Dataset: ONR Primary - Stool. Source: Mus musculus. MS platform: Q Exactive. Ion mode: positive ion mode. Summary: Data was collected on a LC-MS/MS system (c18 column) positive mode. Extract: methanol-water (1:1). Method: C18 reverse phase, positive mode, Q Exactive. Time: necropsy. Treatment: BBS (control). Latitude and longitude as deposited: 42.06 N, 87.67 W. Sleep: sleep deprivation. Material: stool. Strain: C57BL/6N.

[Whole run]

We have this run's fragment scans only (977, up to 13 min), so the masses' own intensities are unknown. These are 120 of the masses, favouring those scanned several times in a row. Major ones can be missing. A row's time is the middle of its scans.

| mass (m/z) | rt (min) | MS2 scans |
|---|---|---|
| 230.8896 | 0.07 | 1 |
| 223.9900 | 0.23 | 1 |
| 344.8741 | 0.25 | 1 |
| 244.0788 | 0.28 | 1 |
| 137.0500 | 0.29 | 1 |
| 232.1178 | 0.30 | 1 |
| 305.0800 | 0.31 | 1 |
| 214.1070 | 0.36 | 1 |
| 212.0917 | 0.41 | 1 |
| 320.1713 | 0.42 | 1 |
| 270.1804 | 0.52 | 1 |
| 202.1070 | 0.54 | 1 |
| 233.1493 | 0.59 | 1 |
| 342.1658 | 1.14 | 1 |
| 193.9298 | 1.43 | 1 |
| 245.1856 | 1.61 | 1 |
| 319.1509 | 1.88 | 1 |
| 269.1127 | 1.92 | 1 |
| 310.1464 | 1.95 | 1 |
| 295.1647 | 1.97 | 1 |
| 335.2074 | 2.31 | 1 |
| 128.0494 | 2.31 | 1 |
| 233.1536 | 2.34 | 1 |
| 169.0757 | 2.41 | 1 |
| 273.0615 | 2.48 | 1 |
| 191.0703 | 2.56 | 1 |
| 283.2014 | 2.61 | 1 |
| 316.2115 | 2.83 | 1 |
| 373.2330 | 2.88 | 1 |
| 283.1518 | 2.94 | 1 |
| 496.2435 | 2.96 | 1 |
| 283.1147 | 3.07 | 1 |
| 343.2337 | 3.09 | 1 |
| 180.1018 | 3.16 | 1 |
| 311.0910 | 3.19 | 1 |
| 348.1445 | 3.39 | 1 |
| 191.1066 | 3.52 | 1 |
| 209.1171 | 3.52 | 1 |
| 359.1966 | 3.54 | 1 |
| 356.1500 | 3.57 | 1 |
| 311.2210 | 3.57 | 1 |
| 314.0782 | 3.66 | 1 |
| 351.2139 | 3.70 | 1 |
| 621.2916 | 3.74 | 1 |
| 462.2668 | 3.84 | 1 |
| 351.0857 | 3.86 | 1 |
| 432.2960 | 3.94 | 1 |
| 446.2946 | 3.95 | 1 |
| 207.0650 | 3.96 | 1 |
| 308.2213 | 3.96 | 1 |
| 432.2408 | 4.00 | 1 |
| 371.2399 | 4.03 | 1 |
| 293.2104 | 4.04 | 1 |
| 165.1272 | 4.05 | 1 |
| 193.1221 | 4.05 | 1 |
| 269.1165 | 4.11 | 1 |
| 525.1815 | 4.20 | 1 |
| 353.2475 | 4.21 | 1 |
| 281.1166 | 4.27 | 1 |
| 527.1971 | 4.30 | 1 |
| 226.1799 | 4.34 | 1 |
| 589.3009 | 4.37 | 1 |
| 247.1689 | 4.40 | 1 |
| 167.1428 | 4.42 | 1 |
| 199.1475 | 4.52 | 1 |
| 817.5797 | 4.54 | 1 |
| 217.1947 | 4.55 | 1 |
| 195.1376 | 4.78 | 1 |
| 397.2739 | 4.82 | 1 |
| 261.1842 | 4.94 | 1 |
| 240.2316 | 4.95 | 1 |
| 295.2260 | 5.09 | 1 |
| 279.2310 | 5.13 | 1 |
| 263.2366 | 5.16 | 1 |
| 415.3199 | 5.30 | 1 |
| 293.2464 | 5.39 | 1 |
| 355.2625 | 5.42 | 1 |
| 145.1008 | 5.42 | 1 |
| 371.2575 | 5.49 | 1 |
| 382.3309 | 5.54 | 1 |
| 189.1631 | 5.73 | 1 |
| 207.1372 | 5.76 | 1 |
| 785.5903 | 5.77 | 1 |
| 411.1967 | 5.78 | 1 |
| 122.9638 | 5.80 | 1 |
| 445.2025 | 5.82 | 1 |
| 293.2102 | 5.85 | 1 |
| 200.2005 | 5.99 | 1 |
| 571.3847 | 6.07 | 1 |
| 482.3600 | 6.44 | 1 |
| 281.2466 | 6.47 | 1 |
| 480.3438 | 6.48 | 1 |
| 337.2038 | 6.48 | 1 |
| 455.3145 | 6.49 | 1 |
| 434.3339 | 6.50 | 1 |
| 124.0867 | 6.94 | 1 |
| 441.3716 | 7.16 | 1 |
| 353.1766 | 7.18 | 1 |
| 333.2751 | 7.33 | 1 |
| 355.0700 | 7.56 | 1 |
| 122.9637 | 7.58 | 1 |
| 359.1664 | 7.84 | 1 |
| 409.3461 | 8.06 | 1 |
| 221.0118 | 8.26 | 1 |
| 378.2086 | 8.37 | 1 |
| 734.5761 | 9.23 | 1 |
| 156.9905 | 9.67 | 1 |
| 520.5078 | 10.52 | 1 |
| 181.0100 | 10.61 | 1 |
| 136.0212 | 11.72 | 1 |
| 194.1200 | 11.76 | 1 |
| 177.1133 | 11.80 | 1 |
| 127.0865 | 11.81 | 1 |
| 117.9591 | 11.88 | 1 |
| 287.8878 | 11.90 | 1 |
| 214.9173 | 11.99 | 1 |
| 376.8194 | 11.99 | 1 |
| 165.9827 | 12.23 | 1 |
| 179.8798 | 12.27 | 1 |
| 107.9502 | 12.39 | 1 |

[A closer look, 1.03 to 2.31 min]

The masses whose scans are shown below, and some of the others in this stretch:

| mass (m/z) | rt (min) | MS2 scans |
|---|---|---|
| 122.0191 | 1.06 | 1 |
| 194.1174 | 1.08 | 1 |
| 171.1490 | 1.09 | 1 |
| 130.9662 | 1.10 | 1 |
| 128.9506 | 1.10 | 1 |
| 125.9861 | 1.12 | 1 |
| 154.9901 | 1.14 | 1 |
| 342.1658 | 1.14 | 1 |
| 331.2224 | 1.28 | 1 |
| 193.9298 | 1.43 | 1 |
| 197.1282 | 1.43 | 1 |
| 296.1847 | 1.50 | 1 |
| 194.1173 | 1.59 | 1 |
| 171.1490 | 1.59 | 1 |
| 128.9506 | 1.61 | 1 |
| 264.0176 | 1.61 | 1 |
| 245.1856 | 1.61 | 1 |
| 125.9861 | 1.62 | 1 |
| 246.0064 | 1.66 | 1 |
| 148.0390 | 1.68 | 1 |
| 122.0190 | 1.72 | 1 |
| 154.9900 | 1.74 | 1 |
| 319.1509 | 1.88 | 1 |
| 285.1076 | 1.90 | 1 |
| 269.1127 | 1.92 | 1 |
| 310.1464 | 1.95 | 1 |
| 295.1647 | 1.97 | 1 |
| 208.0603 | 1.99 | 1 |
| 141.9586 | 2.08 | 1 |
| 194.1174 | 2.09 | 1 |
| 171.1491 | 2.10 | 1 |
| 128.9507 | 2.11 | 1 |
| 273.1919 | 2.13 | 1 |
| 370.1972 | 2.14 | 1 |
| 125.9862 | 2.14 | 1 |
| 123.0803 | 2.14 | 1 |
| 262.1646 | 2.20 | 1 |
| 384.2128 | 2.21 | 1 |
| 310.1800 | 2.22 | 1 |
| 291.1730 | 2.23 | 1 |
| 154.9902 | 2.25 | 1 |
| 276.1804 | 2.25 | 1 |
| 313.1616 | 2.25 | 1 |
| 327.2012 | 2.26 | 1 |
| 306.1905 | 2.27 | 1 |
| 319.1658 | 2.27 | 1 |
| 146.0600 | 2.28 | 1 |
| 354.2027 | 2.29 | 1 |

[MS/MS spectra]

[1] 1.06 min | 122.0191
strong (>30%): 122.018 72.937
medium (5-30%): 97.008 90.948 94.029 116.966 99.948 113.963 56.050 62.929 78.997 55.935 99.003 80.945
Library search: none. No formula scored well.

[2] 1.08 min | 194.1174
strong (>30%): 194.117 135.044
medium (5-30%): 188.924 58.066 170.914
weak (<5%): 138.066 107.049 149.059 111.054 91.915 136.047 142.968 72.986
Tentatively (4-carboxyphenyl)methyl-trimethylazanium, C[N+](C)(C)Cc1ccc(C(=O)O)cc1 or a related isomer (C11H16NO2, [M]+). Confidence 0.51.
Possible structures for C11H16NO2 [M]+ (probability): (4-carboxyphenyl)methyl-trimethylazanium, C[N+](C)(C)Cc1ccc(C(=O)O)cc1 (39%); (3-carboxyphenyl)methyl-trimethylazanium, C[N+](C)(C)Cc1cccc(C(=O)O)c1 (3%); other (58%)

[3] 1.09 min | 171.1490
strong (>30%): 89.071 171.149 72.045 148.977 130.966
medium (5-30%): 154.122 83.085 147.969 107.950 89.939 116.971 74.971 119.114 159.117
Tentatively 3-Cyclohexyl-1,1-dimethylurea, CN(C)C(=O)NC1CCCCC1 (C9H18N2O, [M+H]+). Confidence 0.58.
Possible structures for C9H18N2O [M+H]+ (probability): 3-Cyclohexyl-1,1-dimethylurea, CN(C)C(=O)NC1CCCCC1 (58%); other (42%)

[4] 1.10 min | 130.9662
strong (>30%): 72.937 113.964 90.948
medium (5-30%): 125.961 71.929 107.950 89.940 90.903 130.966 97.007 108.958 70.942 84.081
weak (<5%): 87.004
Likely inorganic or metal-containing ion. Confidence 0.80.

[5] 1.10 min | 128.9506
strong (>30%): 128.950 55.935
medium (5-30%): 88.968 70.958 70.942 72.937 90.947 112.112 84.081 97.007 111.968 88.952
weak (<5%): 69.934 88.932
Likely inorganic or metal-containing ion. Confidence 0.80.

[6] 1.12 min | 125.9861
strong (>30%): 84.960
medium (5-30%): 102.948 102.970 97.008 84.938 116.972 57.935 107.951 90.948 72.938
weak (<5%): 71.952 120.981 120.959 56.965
Likely inorganic or metal-containing ion. Confidence 0.80.

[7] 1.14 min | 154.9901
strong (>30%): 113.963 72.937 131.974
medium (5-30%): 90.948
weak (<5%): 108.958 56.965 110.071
Likely inorganic or metal-containing ion. Confidence 0.80.

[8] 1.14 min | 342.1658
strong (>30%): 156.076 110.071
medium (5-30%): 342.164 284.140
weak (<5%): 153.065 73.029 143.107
Tentative composition C15H24N3O6+. A better scan would help confirm this. Confidence 0.71.

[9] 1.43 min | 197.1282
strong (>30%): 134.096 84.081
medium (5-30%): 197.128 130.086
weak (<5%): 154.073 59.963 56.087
Likely alpha-Amino-1H-pyrrole-1-hexanoic acid, NC(CCCCn1cccc1)C(=O)O (C10H16N2O2, [M+H]+). Confidence 0.72. Likely class: Carboxylic acids and derivatives.
Possible structures for C10H16N2O2 [M+H]+ (probability): alpha-Amino-1H-pyrrole-1-hexanoic acid, NC(CCCCn1cccc1)C(=O)O (72%); other (28%)

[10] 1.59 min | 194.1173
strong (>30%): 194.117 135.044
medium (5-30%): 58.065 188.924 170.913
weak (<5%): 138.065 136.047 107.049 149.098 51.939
Tentatively (4-carboxyphenyl)methyl-trimethylazanium, C[N+](C)(C)Cc1ccc(C(=O)O)cc1 or a related isomer (C11H16NO2, [M]+). Confidence 0.51. Likely class: Benzene and substituted derivatives.
Possible structures for C11H16NO2 [M]+ (probability): (4-carboxyphenyl)methyl-trimethylazanium, C[N+](C)(C)Cc1ccc(C(=O)O)cc1 (39%); (3-carboxyphenyl)methyl-trimethylazanium, C[N+](C)(C)Cc1cccc(C(=O)O)c1 (3%); other (58%)

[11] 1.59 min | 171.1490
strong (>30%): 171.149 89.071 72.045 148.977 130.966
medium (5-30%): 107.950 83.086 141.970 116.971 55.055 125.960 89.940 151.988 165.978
Tentatively 3-Cyclohexyl-1,1-dimethylurea, CN(C)C(=O)NC1CCCCC1 (C9H18N2O, [M+H]+). Confidence 0.59.
Possible structures for C9H18N2O [M+H]+ (probability): 3-Cyclohexyl-1,1-dimethylurea, CN(C)C(=O)NC1CCCCC1 (59%); other (41%)

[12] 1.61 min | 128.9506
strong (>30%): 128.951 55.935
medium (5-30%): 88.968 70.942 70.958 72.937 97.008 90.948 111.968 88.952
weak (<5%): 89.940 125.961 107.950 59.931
Likely inorganic or metal-containing ion. Confidence 0.80.

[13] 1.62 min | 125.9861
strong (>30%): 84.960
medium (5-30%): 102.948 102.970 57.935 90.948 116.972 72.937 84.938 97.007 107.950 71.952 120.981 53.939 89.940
Likely inorganic or metal-containing ion. Confidence 0.80.

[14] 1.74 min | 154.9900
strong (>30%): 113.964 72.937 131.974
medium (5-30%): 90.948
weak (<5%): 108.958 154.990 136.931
Likely inorganic or metal-containing ion. Confidence 0.80.

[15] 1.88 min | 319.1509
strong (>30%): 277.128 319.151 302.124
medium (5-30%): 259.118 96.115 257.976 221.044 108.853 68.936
Tentative composition C14H19N6O3+. Confidence 0.77.

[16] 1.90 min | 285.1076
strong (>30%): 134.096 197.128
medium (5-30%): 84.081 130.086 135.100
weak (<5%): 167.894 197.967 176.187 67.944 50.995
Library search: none. Ranked ion formulas (unconfirmed): C12H17N2O6+, score 0.71. Top candidate: [M+H]+ of C12H16N2O6. Fragments with one fitting formula: 130.086 C6H12NO2+, 84.081 C5H10N+.

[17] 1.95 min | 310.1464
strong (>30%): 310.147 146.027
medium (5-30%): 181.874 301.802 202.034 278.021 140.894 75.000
Tentative composition C16H24NO3S+. A better scan would help confirm this. Confidence 0.76.

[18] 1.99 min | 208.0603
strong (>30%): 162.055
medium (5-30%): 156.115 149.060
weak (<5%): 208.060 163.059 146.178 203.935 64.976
C10H10NO4+; most likely C10H9NO4 as [M+H]+. No structure assigned. Confidence 0.89.

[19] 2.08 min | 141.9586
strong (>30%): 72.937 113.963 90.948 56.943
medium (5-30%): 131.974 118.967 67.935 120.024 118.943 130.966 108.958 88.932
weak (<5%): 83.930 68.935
Likely inorganic or metal-containing ion. Confidence 0.80.

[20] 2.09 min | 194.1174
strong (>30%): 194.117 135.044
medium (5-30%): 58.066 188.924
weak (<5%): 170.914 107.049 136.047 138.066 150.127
Tentatively (4-carboxyphenyl)methyl-trimethylazanium, C[N+](C)(C)Cc1ccc(C(=O)O)cc1 or a related isomer (C11H16NO2, [M]+). Confidence 0.51. Likely class: Benzene and substituted derivatives.
Possible structures for C11H16NO2 [M]+ (probability): (4-carboxyphenyl)methyl-trimethylazanium, C[N+](C)(C)Cc1ccc(C(=O)O)cc1 (39%); (3-carboxyphenyl)methyl-trimethylazanium, C[N+](C)(C)Cc1cccc(C(=O)O)c1 (3%); other (58%)

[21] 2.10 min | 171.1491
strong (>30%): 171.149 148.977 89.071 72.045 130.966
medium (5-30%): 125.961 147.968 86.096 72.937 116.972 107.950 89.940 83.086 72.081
Tentative composition C9H19N2O+.

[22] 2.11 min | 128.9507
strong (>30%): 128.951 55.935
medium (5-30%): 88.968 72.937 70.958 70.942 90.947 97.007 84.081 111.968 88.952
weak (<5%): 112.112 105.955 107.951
Likely inorganic or metal-containing ion. Confidence 0.80.

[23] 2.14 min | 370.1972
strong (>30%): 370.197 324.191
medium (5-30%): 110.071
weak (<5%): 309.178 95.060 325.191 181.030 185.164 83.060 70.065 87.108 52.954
C17H28N3O6+; most likely C17H27N3O6 as [M+H]+. No structure assigned. Confidence 0.87. Likely class: Carboxylic acids and derivatives.
Possible structures for C17H27N3O6 [M+H]+ (probability): O=C(O)CCCCCCCCC(O)C(=O)NC(Cc1cnc[nH]1)C(=O)O (in silico) (9%); O=C(O)CCCCCCCC(O)CC(=O)NC(Cc1cnc[nH]1)C(=O)O (in silico) (5%); other (86%)

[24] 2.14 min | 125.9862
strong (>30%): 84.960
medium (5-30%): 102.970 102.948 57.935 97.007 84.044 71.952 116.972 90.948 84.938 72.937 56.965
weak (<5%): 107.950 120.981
Likely inorganic or metal-containing ion. Confidence 0.80.

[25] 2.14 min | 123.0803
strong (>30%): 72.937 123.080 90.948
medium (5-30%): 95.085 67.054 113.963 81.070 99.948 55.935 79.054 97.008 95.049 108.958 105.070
C8H11O+; most likely C8H10O as [M+H]+. No structure assigned. Much of the strong signal is not assigned to this ion.

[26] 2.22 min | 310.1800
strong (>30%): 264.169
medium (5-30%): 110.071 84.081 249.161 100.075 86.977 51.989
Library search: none. No formula scored well. Fragments with one fitting formula: 110.071 C5H8N3+, 84.081 C5H10N+.

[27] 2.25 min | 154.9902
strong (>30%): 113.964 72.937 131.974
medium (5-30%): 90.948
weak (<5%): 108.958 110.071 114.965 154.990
Likely inorganic or metal-containing ion. Confidence 0.80.

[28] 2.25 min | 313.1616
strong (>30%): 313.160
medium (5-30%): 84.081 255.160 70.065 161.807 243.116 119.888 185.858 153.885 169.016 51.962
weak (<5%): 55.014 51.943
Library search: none. No formula scored well. Fragments with one fitting formula: 84.081 C5H10N+, 70.065 C4H8N+.

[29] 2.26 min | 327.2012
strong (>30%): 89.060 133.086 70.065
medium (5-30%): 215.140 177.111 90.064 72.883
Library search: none. No formula scored well. Fragments with one fitting formula: 133.086 C6H13O3+, 89.060 C4H9O2+, 70.065 C4H8N+.

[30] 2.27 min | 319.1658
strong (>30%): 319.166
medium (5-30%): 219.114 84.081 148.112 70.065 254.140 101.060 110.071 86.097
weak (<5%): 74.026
Tentative composition C17H23N2O4+. A better scan would help confirm this. Confidence 0.64.

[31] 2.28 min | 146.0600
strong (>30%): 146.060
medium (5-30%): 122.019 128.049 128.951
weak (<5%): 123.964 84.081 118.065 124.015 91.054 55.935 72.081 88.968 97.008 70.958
Composition C9H8NO+; not identified further.

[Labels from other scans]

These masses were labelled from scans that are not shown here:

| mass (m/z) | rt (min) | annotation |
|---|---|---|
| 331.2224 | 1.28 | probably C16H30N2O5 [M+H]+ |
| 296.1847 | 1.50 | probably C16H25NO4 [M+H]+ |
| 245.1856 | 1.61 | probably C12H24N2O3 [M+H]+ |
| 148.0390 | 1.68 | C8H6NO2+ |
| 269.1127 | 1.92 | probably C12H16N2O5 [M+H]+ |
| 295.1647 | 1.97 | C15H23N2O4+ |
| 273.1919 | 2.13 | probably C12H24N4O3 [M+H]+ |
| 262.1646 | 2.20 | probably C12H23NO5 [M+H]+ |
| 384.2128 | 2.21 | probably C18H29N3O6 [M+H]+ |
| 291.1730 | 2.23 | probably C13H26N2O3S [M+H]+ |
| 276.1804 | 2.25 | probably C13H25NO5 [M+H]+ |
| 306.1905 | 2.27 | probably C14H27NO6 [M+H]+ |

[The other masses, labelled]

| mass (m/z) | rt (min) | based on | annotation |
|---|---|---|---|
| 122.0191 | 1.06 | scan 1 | unknown |
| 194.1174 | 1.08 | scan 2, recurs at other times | tentatively (4-carboxyphenyl)methyl-trimethylazanium or an isomer, C11H16NO2 [M]+, usually a lab contaminant (perhaps background, or a peak's tail) |
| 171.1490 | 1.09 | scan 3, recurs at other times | tentatively 3-Cyclohexyl-1,1-dimethylurea, C9H18N2O [M+H]+ (perhaps background, or a peak's tail) |
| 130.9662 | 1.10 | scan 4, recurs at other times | probably an inorganic or metal-containing ion (perhaps background, or a peak's tail) |
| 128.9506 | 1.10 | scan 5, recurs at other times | probably an inorganic or metal-containing ion (perhaps background, or a peak's tail) |
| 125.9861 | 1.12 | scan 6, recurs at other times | probably an inorganic or metal-containing ion (perhaps background, or a peak's tail) |
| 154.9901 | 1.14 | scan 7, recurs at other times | probably an inorganic or metal-containing ion (perhaps background, or a peak's tail) |
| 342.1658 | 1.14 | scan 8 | tentatively C15H24N3O6+ |
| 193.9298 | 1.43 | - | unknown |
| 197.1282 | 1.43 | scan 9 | likely alpha-Amino-1H-pyrrole-1-hexanoic acid, C10H16N2O2 [M+H]+ |
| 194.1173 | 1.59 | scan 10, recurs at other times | tentatively (4-carboxyphenyl)methyl-trimethylazanium or an isomer, C11H16NO2 [M]+, usually a lab contaminant (perhaps background, or a peak's tail) |
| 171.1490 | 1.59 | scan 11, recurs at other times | tentatively 3-Cyclohexyl-1,1-dimethylurea, C9H18N2O [M+H]+ (perhaps background, or a peak's tail) |
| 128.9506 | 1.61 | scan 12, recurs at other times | probably an inorganic or metal-containing ion (perhaps background, or a peak's tail) |
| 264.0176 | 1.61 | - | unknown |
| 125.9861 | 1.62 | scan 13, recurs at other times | probably an inorganic or metal-containing ion (perhaps background, or a peak's tail) |
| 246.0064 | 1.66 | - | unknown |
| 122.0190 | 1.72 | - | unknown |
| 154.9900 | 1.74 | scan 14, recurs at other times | probably an inorganic or metal-containing ion (perhaps background, or a peak's tail) |
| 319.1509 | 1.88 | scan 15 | tentatively C14H19N6O3+ |
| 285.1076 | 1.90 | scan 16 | unknown |
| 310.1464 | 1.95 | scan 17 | tentatively C16H24NO3S+ |
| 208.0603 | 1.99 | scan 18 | probably C10H9NO4 [M+H]+ |
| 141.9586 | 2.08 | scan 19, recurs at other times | probably an inorganic or metal-containing ion (perhaps background, or a peak's tail) |
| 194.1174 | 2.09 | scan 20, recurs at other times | tentatively (4-carboxyphenyl)methyl-trimethylazanium or an isomer, C11H16NO2 [M]+, usually a lab contaminant (perhaps background, or a peak's tail) |
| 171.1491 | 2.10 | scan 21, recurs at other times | tentatively C9H19N2O+ (perhaps background, or a peak's tail) |
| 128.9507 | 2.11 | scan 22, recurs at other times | probably an inorganic or metal-containing ion (perhaps background, or a peak's tail) |
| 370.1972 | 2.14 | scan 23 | probably C17H27N3O6 [M+H]+ |
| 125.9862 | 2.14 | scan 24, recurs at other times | probably an inorganic or metal-containing ion (perhaps background, or a peak's tail) |
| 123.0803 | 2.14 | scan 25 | probably C8H10O [M+H]+ (the spectrum may be mixed) |
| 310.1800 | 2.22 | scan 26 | unknown |
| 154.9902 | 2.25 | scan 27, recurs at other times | probably an inorganic or metal-containing ion (perhaps background, or a peak's tail) |
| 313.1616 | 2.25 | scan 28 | unknown |
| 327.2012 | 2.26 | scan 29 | unknown |
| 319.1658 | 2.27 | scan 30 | tentatively C17H23N2O4+ |
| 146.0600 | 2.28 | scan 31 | probably C9H8NO+ |
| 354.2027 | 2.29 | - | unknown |